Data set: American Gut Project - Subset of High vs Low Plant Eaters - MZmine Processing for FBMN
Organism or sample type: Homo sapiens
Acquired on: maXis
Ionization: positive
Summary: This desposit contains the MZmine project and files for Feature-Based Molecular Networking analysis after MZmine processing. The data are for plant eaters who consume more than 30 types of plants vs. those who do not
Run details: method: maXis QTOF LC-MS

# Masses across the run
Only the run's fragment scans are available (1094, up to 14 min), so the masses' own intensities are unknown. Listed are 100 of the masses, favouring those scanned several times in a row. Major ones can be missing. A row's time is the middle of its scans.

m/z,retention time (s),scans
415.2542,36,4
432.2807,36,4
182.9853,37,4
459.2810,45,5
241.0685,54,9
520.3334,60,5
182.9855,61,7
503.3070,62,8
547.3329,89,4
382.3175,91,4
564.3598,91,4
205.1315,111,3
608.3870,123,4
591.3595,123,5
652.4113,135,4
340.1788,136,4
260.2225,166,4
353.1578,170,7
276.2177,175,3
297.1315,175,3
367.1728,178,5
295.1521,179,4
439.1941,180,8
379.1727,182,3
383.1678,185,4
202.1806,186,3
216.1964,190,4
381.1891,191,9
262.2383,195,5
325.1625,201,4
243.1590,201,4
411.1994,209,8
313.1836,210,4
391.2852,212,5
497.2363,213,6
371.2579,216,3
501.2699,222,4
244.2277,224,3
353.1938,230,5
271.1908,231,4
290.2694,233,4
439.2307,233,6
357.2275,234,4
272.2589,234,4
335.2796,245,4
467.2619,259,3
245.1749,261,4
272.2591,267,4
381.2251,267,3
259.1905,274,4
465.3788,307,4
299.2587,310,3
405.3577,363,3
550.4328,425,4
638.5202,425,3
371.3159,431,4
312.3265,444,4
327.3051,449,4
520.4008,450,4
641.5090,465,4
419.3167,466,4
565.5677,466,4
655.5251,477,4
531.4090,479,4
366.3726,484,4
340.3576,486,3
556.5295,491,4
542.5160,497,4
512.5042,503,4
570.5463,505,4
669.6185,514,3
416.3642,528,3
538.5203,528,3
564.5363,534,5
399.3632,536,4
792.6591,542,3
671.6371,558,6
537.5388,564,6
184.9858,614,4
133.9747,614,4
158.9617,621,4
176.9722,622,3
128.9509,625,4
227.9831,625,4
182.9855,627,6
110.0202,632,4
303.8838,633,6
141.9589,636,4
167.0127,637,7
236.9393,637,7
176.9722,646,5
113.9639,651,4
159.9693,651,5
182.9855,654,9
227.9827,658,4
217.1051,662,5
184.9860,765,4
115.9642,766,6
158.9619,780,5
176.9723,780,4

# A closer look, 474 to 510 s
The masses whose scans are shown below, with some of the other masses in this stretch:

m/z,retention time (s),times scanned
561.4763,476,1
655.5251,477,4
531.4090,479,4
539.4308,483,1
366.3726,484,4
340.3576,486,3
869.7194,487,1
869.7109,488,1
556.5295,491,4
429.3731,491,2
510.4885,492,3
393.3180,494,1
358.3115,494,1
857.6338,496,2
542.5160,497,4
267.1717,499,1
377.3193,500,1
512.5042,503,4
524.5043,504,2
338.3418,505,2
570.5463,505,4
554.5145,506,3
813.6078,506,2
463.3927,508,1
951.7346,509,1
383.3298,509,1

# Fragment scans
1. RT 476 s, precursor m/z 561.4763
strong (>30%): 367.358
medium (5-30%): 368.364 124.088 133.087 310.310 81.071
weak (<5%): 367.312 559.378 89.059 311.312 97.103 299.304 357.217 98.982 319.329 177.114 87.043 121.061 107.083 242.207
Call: Peaks explained: 367.358 C24H47O2+, 81.071 C6H9+. Tentative composition C32H65O7+. (p = 0.54).
Structure candidates for C32H64O7 [M+H]+, most likely first:
  CCCCCCCCCCCCCCCCCCCCCC(=O)OCCOCCOCCOCCOCCO (in silico): 0.21
  something else: 0.79

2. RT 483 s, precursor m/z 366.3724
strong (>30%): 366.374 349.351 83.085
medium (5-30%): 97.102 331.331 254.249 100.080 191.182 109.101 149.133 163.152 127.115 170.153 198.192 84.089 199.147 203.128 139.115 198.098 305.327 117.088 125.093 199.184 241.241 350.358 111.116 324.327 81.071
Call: Mass differences fit C3H6 to 324.327. Peaks explained: 254.249 C16H32NO+, 149.133 C11H17+, 109.101 C8H13+, 97.102 C7H13+. Tentative composition C24H48NO+.

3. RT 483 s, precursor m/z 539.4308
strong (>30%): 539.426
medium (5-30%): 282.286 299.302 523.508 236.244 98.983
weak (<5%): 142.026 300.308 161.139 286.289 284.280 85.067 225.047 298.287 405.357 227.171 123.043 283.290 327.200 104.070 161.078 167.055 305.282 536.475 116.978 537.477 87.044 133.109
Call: By mass alone: 104.070 C4H10NO2+, 87.044 C4H7O2+. Formula: undetermined. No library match.

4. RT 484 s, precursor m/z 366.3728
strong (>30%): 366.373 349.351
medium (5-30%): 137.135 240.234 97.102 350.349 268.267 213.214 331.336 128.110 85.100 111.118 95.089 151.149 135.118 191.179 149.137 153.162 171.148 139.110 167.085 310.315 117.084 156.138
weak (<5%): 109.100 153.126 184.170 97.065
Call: Mass differences fit H2O + NH3 to 331.336. Peaks explained: 331.336 C24H43+, 85.100 C6H13+. Ion formula C24H48NO+; adduct and structure open.

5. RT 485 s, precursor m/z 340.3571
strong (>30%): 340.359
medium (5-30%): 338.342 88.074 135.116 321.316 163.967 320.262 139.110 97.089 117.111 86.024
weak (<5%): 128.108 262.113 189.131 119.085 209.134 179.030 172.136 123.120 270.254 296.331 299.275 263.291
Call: Fragment formulas: 296.331 C20H42N+, 128.108 C7H14NO+. Tentative composition C22H46NO+.

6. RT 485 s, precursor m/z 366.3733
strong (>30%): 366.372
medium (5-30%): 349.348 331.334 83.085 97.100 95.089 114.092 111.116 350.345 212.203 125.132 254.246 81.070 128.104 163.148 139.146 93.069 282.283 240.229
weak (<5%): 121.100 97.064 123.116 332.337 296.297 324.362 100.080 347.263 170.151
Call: Mass differences fit NH3 to 349.348, C2H2O to 324.362. Assigned ions: 349.348 C24H45O+, 331.334 C24H43+, 114.092 C6H12NO+, 83.085 C6H11+. A weak lead: FA 24:1 amide, C24H47NO, [M+H]+. (p = 0.52)

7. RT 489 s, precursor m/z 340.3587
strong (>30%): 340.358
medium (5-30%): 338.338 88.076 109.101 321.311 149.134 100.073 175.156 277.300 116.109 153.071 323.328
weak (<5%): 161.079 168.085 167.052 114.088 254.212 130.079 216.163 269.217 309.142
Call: Tentative composition C22H46NO+. A better scan would help confirm this.

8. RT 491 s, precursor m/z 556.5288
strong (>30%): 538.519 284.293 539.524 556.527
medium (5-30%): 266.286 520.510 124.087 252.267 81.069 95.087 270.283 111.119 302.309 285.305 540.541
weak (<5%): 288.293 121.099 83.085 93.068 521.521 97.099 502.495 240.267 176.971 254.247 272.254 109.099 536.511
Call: Mass differences fit H2O to 538.519, 2 H2O to 520.510. C34H70NO4+; most likely C34H69NO4 as [M+H]+. No structure assigned. (p = 0.92) Likely class: Sphingolipids. A better scan would help confirm this.

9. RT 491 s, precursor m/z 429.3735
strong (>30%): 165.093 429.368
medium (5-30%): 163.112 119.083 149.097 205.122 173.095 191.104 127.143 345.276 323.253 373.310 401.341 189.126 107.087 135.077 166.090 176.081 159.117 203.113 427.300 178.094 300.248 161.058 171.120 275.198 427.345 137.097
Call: Mass differences fit C2H4 to 401.341, C4H8 to 373.310. By mass alone: 163.112 C11H15O+, 159.117 C12H15+, 149.097 C10H13O+, 137.097 C9H13O+. Formula: undetermined. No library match.

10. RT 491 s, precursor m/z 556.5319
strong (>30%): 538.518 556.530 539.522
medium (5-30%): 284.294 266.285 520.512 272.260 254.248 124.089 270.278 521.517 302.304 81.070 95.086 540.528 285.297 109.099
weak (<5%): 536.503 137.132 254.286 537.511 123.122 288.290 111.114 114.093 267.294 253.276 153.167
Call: Mass differences fit 2 H2O to 520.512. Peaks explained: 538.518 C34H68NO3+, 284.294 C18H38NO+. Probably Cer 34:0;O3, C34H69NO4, as [M+H]+. (p = 0.84)

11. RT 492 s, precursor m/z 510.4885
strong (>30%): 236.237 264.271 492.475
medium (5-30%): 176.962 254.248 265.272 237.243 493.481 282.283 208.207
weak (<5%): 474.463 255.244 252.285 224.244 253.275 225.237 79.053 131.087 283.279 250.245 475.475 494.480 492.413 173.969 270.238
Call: C32H64NO3+; most likely C32H63NO3 as [M+H]+. No structure assigned. A better scan would help confirm this. (p = 0.78)

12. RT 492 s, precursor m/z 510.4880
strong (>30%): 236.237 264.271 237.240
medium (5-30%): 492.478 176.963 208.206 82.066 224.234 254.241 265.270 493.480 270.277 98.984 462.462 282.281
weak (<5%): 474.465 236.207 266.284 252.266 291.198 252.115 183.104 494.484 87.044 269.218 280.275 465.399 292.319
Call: Mass differences fit H2O to 492.478. Peaks explained: 492.478 C32H62NO2+, 236.237 C16H30N+, 208.206 C14H26N+. C32H64NO3+; most likely C32H63NO3 as [M+H]+. No structure assigned. (p = 0.97) Likely class: Sphingolipids.

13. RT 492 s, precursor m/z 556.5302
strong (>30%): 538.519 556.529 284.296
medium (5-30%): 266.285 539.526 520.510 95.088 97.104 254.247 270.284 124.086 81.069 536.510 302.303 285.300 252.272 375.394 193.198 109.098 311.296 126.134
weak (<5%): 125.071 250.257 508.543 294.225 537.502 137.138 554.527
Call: Mass differences fit H2O to 538.519, 2 H2O to 520.510. Fragments: 538.519 C34H68NO3+, 284.296 C18H38NO+. C34H70NO4+; most likely C34H69NO4 as [M+H]+. No structure assigned. (p = 0.94) Likely class: Sphingolipids.

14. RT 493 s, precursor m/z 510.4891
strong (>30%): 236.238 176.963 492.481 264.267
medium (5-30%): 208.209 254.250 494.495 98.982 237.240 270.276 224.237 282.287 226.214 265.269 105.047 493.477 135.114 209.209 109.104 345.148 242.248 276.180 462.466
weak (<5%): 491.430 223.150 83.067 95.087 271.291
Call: Mass differences fit H2O to 492.481. Fragments: 264.267 C18H34N+, 236.238 C16H30N+, 224.237 C15H30N+. C32H64NO3+; most likely C32H63NO3 as [M+H]+. No structure assigned.

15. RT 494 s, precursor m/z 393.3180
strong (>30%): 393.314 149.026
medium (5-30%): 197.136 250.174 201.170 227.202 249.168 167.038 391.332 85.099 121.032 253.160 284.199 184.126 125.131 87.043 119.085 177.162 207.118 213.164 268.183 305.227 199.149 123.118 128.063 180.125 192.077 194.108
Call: By mass alone: 123.118 C9H15+, 119.085 C9H11+. Formula: undetermined. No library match.

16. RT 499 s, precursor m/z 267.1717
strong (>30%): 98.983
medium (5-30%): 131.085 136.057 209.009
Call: Ion formula C12H28O4P+; adduct and structure open.

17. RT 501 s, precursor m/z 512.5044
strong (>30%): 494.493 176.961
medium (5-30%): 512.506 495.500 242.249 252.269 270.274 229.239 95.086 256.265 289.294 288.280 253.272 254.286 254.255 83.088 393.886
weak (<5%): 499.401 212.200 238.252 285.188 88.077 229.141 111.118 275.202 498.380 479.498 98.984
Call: Mass differences fit H2O to 494.493. Fragments: 494.493 C32H64NO2+, 242.249 C15H32NO+. C32H66NO3+; most likely C32H65NO3 as [M+H]+. No structure assigned. (p = 0.96) Likely class: Sphingolipids.

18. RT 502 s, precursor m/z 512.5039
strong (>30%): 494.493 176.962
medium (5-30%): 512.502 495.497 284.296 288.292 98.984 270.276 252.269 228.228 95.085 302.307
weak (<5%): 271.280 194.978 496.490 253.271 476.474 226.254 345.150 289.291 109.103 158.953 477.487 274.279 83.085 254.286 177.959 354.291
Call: Mass differences fit H2O to 494.493. Fragments: 494.493 C32H64NO2+, 284.296 C18H38NO+, 252.269 C17H34N+, 226.254 C15H32N+. Probably Cer 32:0;O2, C32H65NO3, as [M+H]+. (p = 0.75)

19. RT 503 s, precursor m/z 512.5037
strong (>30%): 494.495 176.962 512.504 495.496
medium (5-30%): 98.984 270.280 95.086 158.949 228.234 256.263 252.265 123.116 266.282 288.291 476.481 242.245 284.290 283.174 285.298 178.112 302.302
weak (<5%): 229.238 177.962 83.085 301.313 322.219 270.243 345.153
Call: Mass differences fit H2O to 494.495. Assigned product ions: 494.495 C32H64NO2+, 270.280 C17H36NO+, 256.263 C16H34NO+, 95.086 C7H11+. Probably Cer 32:0;O2, C32H65NO3, as [M+H]+.

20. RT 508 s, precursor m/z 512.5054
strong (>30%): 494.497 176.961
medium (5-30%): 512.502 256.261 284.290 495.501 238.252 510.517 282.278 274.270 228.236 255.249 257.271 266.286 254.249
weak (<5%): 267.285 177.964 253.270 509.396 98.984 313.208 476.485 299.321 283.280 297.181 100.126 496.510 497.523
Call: Mass differences fit H2O to 494.497. Fragment formulas: 282.278 C18H36NO+, 254.249 C16H32NO+, 238.252 C16H32N+. Ion formula C32H66NO3+; adduct and structure open.

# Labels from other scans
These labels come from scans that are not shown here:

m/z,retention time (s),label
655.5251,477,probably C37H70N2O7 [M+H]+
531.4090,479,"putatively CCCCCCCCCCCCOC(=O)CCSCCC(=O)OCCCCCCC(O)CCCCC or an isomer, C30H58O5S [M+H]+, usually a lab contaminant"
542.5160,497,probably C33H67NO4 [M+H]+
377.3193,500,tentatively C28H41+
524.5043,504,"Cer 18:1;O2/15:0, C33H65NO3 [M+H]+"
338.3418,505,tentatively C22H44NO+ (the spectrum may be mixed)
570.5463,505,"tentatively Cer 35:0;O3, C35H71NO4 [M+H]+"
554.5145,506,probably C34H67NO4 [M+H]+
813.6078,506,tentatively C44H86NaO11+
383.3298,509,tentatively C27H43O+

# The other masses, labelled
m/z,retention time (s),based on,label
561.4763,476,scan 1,tentatively C32H65O7+
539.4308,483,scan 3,unlabelled
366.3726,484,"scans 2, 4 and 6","tentatively FA 24:1 amide, C24H47NO [M+H]+, usually a lab contaminant"
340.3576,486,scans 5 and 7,tentatively C22H46NO+
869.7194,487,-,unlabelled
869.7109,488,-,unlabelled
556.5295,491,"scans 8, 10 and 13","likely Cer 34:0;O3, C34H69NO4 [M+H]+"
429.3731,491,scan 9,unlabelled
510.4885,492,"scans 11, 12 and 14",probably C32H63NO3 [M+H]+
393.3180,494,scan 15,unlabelled
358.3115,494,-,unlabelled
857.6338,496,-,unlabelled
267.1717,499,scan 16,probably C12H28O4P+
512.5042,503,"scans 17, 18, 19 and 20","likely Cer 32:0;O2, C32H65NO3 [M+H]+"
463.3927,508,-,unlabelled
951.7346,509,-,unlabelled